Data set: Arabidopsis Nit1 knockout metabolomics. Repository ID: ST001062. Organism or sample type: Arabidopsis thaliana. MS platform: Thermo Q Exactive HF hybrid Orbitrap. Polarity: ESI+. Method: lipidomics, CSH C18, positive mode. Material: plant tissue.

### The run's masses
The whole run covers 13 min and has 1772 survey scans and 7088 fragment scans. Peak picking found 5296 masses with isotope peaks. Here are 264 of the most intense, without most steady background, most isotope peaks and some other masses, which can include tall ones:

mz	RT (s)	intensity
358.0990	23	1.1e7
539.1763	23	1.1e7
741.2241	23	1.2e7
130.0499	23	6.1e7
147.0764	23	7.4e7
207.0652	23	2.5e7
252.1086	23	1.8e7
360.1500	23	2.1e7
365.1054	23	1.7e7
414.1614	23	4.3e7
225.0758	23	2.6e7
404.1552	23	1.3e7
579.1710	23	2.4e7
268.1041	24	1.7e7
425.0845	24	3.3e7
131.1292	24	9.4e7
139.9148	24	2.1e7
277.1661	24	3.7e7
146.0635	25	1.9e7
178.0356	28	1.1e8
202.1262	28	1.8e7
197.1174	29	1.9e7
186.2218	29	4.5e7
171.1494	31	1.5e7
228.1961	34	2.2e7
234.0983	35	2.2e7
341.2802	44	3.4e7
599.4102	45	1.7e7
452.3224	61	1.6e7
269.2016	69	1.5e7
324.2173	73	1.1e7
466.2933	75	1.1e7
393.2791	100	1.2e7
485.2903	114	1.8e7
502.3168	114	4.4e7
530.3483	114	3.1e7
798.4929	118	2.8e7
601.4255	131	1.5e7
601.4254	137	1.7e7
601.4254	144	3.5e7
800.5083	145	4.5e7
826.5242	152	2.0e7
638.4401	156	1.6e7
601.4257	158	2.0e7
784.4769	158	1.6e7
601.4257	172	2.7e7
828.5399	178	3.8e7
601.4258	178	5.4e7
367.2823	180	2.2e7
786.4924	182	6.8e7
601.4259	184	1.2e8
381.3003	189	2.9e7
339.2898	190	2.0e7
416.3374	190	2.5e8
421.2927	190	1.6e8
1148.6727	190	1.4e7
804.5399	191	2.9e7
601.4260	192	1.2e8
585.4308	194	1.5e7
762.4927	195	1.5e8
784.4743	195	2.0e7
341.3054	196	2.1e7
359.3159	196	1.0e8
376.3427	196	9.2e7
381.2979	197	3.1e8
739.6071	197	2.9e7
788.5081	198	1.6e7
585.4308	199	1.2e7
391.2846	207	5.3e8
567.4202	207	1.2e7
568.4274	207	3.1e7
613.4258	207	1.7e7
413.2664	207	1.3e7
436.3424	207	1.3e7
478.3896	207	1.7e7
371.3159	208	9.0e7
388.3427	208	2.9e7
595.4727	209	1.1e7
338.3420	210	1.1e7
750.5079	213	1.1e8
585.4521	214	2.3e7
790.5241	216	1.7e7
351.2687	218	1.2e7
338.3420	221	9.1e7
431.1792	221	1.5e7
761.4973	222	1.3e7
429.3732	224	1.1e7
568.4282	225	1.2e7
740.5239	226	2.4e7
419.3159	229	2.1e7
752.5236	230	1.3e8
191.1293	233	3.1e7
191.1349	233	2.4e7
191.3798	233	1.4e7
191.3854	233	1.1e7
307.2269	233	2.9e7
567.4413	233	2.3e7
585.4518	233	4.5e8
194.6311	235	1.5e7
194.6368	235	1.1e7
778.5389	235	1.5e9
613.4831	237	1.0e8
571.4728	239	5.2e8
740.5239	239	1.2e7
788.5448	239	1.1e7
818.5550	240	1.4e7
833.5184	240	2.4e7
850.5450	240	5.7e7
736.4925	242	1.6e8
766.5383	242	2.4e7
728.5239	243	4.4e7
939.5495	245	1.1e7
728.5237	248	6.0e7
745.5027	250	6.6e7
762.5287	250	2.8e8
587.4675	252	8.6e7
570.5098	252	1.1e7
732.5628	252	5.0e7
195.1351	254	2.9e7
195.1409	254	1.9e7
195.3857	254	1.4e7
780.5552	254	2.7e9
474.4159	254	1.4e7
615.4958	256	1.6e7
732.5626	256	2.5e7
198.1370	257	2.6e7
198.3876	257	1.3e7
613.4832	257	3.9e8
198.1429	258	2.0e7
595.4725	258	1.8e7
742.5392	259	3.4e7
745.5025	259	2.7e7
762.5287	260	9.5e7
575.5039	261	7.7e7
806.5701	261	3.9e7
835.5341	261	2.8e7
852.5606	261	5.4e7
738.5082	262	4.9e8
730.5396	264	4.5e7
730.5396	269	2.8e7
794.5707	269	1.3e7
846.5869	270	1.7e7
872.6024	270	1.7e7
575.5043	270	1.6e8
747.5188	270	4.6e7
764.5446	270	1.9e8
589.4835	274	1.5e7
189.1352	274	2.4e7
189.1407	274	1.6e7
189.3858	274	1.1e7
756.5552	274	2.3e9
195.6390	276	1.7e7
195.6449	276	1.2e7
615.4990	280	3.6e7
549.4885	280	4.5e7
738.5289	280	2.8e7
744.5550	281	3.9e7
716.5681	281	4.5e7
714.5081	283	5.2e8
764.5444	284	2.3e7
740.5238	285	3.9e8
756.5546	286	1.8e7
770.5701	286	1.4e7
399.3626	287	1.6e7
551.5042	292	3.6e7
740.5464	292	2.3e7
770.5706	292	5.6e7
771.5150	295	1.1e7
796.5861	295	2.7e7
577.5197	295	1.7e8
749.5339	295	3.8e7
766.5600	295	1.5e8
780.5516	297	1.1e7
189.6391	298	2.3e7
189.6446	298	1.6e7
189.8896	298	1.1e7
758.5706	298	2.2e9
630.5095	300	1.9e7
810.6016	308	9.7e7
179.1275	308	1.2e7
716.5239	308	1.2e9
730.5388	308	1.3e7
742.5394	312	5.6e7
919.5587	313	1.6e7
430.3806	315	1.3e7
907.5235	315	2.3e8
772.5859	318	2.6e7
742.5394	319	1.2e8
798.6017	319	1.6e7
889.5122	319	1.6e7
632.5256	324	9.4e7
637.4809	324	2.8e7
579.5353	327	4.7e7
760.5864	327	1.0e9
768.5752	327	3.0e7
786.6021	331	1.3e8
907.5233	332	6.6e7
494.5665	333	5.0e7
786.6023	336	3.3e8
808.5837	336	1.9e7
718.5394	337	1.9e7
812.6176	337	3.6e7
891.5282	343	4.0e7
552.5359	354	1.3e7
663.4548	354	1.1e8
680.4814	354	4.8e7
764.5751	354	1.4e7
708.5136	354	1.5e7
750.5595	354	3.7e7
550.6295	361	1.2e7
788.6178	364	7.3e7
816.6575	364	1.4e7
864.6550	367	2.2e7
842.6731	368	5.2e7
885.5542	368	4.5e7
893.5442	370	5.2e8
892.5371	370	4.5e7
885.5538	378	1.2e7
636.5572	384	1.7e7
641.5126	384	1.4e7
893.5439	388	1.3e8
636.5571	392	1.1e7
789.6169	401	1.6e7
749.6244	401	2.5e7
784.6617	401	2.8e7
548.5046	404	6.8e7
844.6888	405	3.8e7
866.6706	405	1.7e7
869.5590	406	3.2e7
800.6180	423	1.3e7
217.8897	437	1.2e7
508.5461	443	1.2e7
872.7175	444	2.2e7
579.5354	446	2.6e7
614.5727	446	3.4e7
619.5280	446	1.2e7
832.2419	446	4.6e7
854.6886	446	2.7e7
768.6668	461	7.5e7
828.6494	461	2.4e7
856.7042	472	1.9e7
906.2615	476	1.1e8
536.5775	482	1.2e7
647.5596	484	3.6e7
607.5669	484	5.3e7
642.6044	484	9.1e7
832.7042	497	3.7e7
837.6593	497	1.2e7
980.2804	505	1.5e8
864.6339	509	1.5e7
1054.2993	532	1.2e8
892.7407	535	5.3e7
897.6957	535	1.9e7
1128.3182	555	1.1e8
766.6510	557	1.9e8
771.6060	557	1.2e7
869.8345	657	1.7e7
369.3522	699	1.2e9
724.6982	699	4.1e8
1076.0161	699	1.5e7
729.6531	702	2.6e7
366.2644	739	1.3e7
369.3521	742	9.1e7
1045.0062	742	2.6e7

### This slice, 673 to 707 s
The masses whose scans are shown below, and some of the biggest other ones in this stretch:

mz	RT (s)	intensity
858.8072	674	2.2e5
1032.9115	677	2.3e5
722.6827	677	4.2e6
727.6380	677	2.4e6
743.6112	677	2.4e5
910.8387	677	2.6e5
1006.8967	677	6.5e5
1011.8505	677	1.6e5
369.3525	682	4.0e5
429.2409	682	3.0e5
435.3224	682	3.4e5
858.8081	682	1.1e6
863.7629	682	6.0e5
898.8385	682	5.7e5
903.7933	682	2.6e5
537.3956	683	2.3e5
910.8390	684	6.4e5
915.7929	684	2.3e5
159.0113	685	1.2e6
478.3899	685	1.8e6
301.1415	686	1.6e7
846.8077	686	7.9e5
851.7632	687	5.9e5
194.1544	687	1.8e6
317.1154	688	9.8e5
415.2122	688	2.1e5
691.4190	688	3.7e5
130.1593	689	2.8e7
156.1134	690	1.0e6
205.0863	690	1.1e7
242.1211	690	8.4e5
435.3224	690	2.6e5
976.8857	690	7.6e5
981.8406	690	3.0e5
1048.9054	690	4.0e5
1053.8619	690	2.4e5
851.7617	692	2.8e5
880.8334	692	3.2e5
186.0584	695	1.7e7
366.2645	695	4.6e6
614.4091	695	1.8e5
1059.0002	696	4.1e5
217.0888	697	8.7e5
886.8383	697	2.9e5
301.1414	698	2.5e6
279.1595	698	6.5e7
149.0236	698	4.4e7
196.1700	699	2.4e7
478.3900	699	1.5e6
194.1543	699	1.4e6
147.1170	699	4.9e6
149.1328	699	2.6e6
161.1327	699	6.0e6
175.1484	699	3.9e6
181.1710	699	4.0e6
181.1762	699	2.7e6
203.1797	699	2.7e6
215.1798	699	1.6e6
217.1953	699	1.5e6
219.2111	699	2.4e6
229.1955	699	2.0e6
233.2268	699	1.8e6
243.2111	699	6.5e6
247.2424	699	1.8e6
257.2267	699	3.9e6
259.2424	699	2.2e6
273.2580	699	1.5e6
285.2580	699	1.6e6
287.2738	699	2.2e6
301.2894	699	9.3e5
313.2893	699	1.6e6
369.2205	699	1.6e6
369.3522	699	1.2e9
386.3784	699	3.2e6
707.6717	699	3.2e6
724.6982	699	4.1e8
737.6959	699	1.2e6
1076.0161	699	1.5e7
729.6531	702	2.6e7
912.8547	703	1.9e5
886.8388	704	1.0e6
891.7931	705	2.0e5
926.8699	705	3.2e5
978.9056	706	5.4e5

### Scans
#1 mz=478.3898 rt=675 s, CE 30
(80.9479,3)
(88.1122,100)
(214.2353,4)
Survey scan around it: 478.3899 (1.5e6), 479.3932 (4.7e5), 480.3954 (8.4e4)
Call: Composition C29H52NO4+; not identified further.
Annotated peaks:
- 88.1122 C5H14N+

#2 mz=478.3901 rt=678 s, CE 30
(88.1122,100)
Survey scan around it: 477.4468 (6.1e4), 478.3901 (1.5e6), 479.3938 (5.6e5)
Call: Best ion formula, uncertain: C29H52NO4+.
Annotated peaks:
- 88.1122 C5H14N+

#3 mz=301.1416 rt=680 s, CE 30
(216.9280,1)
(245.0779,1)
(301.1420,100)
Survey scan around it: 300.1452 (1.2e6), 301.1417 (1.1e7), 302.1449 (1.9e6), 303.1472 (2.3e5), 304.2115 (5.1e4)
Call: Composition C16H22NaO4+; not identified further.

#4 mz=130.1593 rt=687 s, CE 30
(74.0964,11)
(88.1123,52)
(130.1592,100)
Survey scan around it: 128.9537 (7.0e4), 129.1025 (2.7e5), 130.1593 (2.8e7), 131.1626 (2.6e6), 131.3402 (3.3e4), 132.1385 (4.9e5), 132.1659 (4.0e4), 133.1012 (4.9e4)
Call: Composition C8H20N+; not identified further.
Annotated peaks:
- 130.1592 C8H20N+ precursor
- 88.1123 C5H14N+ (C3H6 lost)
- 74.0964 C4H12N+ (C4H8 lost)

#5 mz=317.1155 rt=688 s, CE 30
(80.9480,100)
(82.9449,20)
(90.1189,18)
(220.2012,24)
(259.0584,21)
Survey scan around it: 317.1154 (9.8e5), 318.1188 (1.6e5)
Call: Composition C16H22KO4+; not identified further. This ion alone may not settle the call. Much of the strong signal is not assigned to this ion.

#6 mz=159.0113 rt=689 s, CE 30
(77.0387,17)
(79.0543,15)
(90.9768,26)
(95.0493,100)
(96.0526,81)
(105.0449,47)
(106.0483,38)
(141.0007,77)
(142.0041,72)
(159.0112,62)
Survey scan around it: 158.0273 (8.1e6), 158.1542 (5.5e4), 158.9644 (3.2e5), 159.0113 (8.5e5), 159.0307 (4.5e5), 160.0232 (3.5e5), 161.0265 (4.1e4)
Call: Benzenesulfonic acid, O=S(=O)(O)c1ccccc1; C6H6O3S, [M+H]+. No standard was run. Much of the strong signal is not assigned to this ion.

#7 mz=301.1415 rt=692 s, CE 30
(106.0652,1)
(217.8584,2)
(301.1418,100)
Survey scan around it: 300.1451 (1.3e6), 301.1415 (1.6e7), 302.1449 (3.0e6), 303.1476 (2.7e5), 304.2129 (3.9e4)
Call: Composition C16H22NaO4+; not identified further. A better scan would help confirm this.

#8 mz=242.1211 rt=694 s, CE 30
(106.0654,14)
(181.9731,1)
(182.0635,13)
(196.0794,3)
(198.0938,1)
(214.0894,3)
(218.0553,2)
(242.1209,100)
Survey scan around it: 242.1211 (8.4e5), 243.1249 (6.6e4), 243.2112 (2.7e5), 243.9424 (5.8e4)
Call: Best ion formula, uncertain: C12H20NO2S+. The call may need more than this one scan.
Annotated peaks:
- 242.1209 C12H20NO2S+ precursor
- 214.0894 C10H16NO2S+ (C2H4 lost)
- 196.0794 C10H14NOS+ (C2H6O lost)
- 182.0635 C9H12NOS+ (C3H8O lost)
- 106.0654 C7H8N+ (C5H12O2S lost)

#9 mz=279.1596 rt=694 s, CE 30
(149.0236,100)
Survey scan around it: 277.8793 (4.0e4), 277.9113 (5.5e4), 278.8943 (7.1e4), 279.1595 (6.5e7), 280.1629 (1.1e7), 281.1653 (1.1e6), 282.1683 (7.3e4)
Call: Tentatively Dibutyl phthalate, CCCCOC(=O)c1ccccc1C(=O)OCCCC or a related isomer (C16H22O4, [M+H]+).
Candidates for C16H22O4 [M+H]+, with the chance of each:
- 48% Dibutyl phthalate, CCCCOC(=O)c1ccccc1C(=O)OCCCC
- 7% Diisobutyl phthalate, CC(C)COC(=O)c1ccccc1C(=O)OCC(C)C
- 5% Octyl hydrogen phthalate, CCCCCCCCOC(=O)c1ccccc1C(=O)O
- 4% MEHP, CCCCC(CC)COC(=O)c1ccccc1C(=O)O
- 36% none of these
Annotated peaks:
- 149.0236 C8H5O3+ (C8H18O lost)

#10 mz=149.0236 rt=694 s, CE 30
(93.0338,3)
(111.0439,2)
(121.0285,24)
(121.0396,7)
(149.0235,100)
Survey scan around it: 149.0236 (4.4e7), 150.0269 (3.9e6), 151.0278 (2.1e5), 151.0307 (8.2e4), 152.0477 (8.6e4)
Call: Composition C8H5O3+; not identified further.
Annotated peaks:
- 149.0235 C8H5O3+ precursor
- 121.0285 C7H5O2+ (CO lost)
- 93.0338 C6H5O+ (C2O2 lost)

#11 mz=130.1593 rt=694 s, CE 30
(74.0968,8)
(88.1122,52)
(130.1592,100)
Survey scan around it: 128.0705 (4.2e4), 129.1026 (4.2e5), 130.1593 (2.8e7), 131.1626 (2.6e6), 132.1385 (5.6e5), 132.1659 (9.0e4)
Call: Composition C8H20N+; not identified further.
Annotated peaks:
- 130.1592 C8H20N+ precursor
- 88.1122 C5H14N+ (C3H6 lost)
- 74.0968 C4H12N+ (C4H8 lost)

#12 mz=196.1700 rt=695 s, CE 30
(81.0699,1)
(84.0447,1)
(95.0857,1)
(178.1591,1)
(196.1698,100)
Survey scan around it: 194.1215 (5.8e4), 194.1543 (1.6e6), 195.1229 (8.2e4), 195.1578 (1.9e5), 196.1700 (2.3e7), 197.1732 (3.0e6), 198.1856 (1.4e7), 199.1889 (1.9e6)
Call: Composition C12H22NO+; not identified further.
Annotated peaks:
- 196.1698 C12H22NO+ precursor
- 178.1591 C12H20N+ (H2O lost)
- 95.0857 C7H11+ (C5H11NO lost)
- 84.0447 C4H6NO+ (C8H16 lost)
- 81.0699 C6H9+ (C6H13NO lost)

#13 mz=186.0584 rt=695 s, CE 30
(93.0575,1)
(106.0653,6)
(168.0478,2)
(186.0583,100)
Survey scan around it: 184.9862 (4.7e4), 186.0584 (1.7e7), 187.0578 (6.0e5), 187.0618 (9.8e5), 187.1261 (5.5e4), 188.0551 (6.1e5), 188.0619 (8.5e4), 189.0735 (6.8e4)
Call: Best ion formula, uncertain: C8H12NO2S+. The call may need more than this one scan.
Annotated peaks:
- 186.0583 C8H12NO2S+ precursor
- 168.0478 C8H10NOS+ (H2O lost)
- 106.0653 C7H8N+ (CH4O2S lost)
- 93.0575 C6H7N+•

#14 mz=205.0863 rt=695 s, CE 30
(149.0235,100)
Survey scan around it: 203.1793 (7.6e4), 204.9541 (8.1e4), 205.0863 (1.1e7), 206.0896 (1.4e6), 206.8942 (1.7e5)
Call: Composition C12H13O3+; not identified further.
Annotated peaks:
- 149.0235 C8H5O3+ (C4H8 lost)

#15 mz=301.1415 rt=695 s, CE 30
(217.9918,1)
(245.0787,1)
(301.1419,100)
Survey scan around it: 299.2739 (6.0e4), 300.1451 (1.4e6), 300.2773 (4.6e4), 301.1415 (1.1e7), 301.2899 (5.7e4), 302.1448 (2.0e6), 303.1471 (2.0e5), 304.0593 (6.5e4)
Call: Composition C16H22NaO4+; not identified further. A better scan would help confirm this.

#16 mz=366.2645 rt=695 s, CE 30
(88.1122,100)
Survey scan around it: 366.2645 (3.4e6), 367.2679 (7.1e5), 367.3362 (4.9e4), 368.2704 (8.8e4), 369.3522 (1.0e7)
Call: Best ion formula, uncertain: C21H36NO4+.
Annotated peaks:
- 88.1122 C5H14N+

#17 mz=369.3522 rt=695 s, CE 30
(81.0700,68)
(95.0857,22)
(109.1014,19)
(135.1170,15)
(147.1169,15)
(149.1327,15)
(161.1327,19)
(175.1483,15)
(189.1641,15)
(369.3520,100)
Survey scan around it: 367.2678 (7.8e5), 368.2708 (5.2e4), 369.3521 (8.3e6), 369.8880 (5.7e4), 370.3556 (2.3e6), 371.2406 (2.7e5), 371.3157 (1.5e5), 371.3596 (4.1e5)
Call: Composition C27H45+; not identified further.
Annotated peaks:
- 369.3520 C27H45+ precursor
- 189.1641 C14H21+ (C13H24 lost)
- 175.1483 C13H19+ (C14H26 lost)
- 161.1327 C12H17+
- 149.1327 C11H17+
- 147.1169 C11H15+
- 135.1170 C10H15+
- 109.1014 C8H13+
- 95.0857 C7H11+
- 81.0700 C6H9+

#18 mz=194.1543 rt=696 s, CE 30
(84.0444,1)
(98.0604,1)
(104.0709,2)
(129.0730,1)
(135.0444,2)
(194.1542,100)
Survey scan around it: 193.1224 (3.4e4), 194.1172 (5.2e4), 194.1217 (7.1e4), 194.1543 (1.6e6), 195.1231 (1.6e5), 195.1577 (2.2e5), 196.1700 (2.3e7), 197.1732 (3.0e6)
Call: Best ion formula, uncertain: C12H20NO+. The call may need more than this one scan.

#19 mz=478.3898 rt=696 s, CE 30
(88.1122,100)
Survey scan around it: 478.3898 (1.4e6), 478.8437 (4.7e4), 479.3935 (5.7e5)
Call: Best ion formula, uncertain: C29H52NO4+.
Annotated peaks:
- 88.1122 C5H14N+

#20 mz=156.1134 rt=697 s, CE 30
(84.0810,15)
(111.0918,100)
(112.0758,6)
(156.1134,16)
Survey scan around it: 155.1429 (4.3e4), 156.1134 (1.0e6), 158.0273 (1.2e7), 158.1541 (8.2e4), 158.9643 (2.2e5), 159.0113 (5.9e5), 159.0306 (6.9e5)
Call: C7H14N3O+; most likely C7H13N3O as [M+H]+. No structure assigned.
Annotated peaks:
- 156.1134 C7H14N3O+ precursor
- 112.0758 C6H10NO+ (CH4N2 lost)
- 111.0918 C6H11N2+ (CH3NO lost)
- 84.0810 C5H10N+ (C2H4N2O lost)

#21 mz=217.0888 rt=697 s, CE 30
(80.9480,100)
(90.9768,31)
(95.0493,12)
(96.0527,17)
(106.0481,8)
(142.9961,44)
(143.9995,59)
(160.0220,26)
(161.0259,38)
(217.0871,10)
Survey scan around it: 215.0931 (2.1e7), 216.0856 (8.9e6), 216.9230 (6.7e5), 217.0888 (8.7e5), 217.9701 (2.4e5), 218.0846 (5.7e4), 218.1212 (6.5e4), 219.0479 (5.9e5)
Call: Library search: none. No formula scored well. Mass differences fit C4H8 to 161.0259. Low-mass fragments fit 95.0493 C6H7O+.

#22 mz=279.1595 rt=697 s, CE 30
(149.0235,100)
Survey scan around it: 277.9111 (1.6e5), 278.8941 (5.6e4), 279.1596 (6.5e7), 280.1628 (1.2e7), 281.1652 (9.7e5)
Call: Tentatively Dibutyl phthalate, CCCCOC(=O)c1ccccc1C(=O)OCCCC or a related isomer (C16H22O4, [M+H]+). Likely class: Benzene and substituted derivatives.
Candidates for C16H22O4 [M+H]+, with the chance of each:
- 48% Dibutyl phthalate, CCCCOC(=O)c1ccccc1C(=O)OCCCC
- 7% Diisobutyl phthalate, CC(C)COC(=O)c1ccccc1C(=O)OCC(C)C
- 5% Octyl hydrogen phthalate, CCCCCCCCOC(=O)c1ccccc1C(=O)O
- 40% none of these
Annotated peaks:
- 149.0235 C8H5O3+ (C8H18O lost)

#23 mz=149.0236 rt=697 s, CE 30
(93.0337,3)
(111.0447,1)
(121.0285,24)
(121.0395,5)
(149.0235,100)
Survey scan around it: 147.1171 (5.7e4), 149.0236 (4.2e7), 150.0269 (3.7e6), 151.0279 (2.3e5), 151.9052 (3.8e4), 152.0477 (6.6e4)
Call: Composition C8H5O3+; not identified further.
Annotated peaks:
- 149.0235 C8H5O3+ precursor
- 121.0285 C7H5O2+ (CO lost)
- 93.0337 C6H5O+ (C2O2 lost)

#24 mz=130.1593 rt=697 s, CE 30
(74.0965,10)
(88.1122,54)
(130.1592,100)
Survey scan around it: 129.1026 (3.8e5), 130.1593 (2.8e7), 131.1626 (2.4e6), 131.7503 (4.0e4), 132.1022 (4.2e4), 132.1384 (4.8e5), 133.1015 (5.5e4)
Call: Composition C8H20N+; not identified further. Likely class: Organonitrogen compounds.
Annotated peaks:
- 130.1592 C8H20N+ precursor
- 88.1122 C5H14N+ (C3H6 lost)
- 74.0965 C4H12N+ (C4H8 lost)

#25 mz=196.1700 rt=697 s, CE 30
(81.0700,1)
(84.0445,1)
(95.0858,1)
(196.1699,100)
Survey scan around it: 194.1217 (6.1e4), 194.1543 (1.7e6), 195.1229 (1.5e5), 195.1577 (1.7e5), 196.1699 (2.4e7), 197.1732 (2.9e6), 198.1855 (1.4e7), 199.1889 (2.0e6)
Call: Composition C12H22NO+; not identified further.
Annotated peaks:
- 196.1699 C12H22NO+ precursor
- 95.0858 C7H11+ (C5H11NO lost)
- 84.0445 C4H6NO+ (C8H16 lost)
- 81.0700 C6H9+ (C6H13NO lost)

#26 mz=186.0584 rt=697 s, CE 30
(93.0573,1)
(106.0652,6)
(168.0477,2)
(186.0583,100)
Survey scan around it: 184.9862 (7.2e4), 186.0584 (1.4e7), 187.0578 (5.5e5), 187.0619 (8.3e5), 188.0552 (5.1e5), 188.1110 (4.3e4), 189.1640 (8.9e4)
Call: Best ion formula, uncertain: C8H12NO2S+. The call may need more than this one scan.
Annotated peaks:
- 186.0583 C8H12NO2S+ precursor
- 168.0477 C8H10NOS+ (H2O lost)
- 106.0652 C7H8N+ (CH4O2S lost)
- 93.0573 C6H7N+•

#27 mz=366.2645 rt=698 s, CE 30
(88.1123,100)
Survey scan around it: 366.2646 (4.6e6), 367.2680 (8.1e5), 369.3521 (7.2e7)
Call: Best ion formula, uncertain: C21H36NO4+.
Annotated peaks:
- 88.1123 C5H14N+

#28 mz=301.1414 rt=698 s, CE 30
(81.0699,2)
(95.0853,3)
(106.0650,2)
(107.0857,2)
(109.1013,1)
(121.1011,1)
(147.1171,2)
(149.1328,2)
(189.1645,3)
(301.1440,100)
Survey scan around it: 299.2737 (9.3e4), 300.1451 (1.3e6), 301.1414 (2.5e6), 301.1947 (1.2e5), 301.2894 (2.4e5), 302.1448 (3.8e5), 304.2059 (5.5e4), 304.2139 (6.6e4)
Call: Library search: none. Ranked ion formulas (unconfirmed): C16H22NaO4+ 0.42. Low-mass fragments fit 149.1328 C11H17+, 147.1171 C11H15+, 121.1011 C9H13+, 109.1013 C8H13+, 107.0857 C8H11+, 106.0650 C7H8N+, 95.0853 C7H11+, 81.0699 C6H9+.

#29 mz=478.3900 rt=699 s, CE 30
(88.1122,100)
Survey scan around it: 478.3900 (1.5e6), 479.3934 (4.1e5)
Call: Best ion formula, uncertain: C29H52NO4+. A better scan would help confirm this.
Annotated peaks:
- 88.1122 C5H14N+

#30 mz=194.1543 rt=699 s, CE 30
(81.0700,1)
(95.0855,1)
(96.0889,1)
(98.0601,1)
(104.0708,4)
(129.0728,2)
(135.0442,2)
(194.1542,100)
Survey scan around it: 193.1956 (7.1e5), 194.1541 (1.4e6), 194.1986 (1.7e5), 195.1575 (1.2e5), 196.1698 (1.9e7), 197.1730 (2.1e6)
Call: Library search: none. No formula scored well. Low-mass fragments fit 98.0601 C5H8NO+, 95.0855 C7H11+, 81.0700 C6H9+.

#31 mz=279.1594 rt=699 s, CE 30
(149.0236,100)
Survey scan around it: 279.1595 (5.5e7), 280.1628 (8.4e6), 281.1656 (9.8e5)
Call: Tentatively Dibutyl phthalate, CCCCOC(=O)c1ccccc1C(=O)OCCCC or a related isomer (C16H22O4, [M+H]+).
Candidates for C16H22O4 [M+H]+, with the chance of each:
- 48% Dibutyl phthalate, CCCCOC(=O)c1ccccc1C(=O)OCCCC
- 7% Diisobutyl phthalate, CC(C)COC(=O)c1ccccc1C(=O)OCC(C)C
- 5% Octyl hydrogen phthalate, CCCCCCCCOC(=O)c1ccccc1C(=O)O
- 4% MEHP, CCCCC(CC)COC(=O)c1ccccc1C(=O)O
- 36% none of these
Annotated peaks:
- 149.0236 C8H5O3+ (C8H18O lost)

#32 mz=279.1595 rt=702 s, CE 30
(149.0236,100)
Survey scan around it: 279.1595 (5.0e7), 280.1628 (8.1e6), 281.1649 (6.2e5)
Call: Tentatively Dibutyl phthalate, CCCCOC(=O)c1ccccc1C(=O)OCCCC or a related isomer (C16H22O4, [M+H]+).
Candidates for C16H22O4 [M+H]+, with the chance of each:
- 48% Dibutyl phthalate, CCCCOC(=O)c1ccccc1C(=O)OCCCC
- 7% Diisobutyl phthalate, CC(C)COC(=O)c1ccccc1C(=O)OCC(C)C
- 5% Octyl hydrogen phthalate, CCCCCCCCOC(=O)c1ccccc1C(=O)O
- 4% MEHP, CCCCC(CC)COC(=O)c1ccccc1C(=O)O
- 36% none of these
Annotated peaks:
- 149.0236 C8H5O3+ (C8H18O lost)

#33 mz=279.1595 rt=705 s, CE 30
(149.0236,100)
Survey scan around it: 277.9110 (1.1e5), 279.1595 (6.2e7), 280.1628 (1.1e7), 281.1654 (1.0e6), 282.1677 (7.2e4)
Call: Tentatively Dibutyl phthalate, CCCCOC(=O)c1ccccc1C(=O)OCCCC or a related isomer (C16H22O4, [M+H]+). Likely class: Benzene and substituted derivatives.
Candidates for C16H22O4 [M+H]+, with the chance of each:
- 47% Dibutyl phthalate, CCCCOC(=O)c1ccccc1C(=O)OCCCC
- 6% Diisobutyl phthalate, CC(C)COC(=O)c1ccccc1C(=O)OCC(C)C
- 5% Octyl hydrogen phthalate, CCCCCCCCOC(=O)c1ccccc1C(=O)O
- 42% none of these
Annotated peaks:
- 149.0236 C8H5O3+ (C8H18O lost)

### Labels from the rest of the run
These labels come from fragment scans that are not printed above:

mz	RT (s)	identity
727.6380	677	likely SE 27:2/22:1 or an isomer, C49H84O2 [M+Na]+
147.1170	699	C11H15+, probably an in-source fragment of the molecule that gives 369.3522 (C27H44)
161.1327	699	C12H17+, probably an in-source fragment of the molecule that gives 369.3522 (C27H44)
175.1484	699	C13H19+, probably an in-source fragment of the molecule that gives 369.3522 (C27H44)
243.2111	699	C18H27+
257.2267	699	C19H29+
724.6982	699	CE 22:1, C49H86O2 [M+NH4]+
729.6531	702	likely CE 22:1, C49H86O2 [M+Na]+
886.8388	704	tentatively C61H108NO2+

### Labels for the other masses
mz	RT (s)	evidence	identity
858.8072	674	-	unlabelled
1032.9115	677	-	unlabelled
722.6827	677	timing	probably [M+NH4]+ of the molecule that gives 727.6380 (likely SE 27:2/22:1 or an isomer)
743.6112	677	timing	probably [M+K]+ of the molecule that gives 727.6380 (likely SE 27:2/22:1 or an isomer)
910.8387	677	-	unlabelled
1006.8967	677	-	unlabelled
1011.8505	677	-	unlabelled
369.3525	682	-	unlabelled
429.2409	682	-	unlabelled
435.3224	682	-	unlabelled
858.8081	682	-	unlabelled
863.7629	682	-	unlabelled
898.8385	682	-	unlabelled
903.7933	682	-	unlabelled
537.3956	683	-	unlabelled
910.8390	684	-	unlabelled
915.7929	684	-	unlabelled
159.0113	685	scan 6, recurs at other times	likely Benzenesulfonic acid, C6H6O3S [M+H]+ (the spectrum may be mixed), usually a lab contaminant (perhaps background, or a peak's tail)
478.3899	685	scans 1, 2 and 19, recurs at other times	C29H52NO4+ (perhaps background, or a peak's tail)
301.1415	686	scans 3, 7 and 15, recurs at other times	probably C16H22NaO4+ (perhaps background, or a peak's tail)
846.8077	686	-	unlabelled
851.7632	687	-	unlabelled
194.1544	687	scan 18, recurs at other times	tentatively C12H20NO+ (perhaps background, or a peak's tail)
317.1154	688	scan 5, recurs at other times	probably C16H22KO4+ (the spectrum may be mixed) (perhaps background, or a peak's tail)
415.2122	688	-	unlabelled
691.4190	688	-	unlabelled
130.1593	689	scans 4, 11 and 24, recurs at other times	C8H20N+ (perhaps background, or a peak's tail)
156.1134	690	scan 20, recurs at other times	probably C7H13N3O [M+H]+ (perhaps background, or a peak's tail)
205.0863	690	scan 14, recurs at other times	C12H13O3+ (perhaps background, or a peak's tail)
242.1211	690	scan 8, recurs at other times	tentatively C12H20NO2S+ (perhaps background, or a peak's tail)
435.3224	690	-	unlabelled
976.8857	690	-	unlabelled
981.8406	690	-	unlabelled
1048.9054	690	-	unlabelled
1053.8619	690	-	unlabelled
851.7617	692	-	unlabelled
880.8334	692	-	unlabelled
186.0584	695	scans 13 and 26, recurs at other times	tentatively C8H12NO2S+ (perhaps background, or a peak's tail)
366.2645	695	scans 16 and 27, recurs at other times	tentatively C21H36NO4+ (perhaps background, or a peak's tail)
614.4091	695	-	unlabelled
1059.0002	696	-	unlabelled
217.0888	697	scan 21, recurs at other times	unlabelled (perhaps background, or a peak's tail)
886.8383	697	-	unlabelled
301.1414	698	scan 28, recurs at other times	unlabelled (perhaps background, or a peak's tail)
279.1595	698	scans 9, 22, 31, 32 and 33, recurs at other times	tentatively Dibutyl phthalate or an isomer, C16H22O4 [M+H]+, usually a lab contaminant (perhaps background, or a peak's tail)
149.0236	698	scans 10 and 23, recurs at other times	C8H5O3+ (perhaps background, or a peak's tail)
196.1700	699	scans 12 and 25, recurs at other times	C12H22NO+ (perhaps background, or a peak's tail)
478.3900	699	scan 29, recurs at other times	tentatively C29H52NO4+ (perhaps background, or a peak's tail)
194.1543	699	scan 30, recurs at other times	unlabelled (perhaps background, or a peak's tail)
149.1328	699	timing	probably an in-source fragment of the molecule that gives 369.3522 (C27H44)
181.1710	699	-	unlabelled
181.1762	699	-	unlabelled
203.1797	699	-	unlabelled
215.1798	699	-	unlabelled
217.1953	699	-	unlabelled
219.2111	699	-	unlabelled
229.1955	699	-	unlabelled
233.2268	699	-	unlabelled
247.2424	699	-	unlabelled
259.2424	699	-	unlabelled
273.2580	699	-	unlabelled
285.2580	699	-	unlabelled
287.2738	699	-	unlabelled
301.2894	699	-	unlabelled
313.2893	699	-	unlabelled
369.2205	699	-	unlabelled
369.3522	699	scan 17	C27H45+, which with 386.3784, 737.6959, 147.1170, 149.1328, 161.1327 and 175.1484 fits [M+H]+ of C27H44
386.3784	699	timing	probably [M+NH4]+ of the molecule that gives 369.3522 (C27H44)
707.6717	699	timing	probably [M+H]+ of the molecule that gives 724.6982 (CE 22:1)
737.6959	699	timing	probably [2M+H]+ of the molecule that gives 369.3522 (C27H44)
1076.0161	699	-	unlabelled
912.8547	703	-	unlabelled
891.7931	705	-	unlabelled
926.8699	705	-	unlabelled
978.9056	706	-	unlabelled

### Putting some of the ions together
- At 677 s, 3 masses probably come from one molecule, likely SE 27:2/22:1 or an isomer (C49H84O2): 727.6380 [M+Na]+, 722.6827 [M+NH4]+ and 743.6112 [M+K]+.
- At 699 s, 2 masses probably come from one molecule, CE 22:1 (C49H86O2): 724.6982 [M+NH4]+ and 707.6717 [M+H]+.
- At 699 s, 7 masses probably come from one molecule, C27H44: 369.3522 [M+H]+, 386.3784 [M+NH4]+, 737.6959 [2M+H]+, 147.1170 fragment, 149.1328 fragment, 161.1327 fragment and 175.1484 fragment.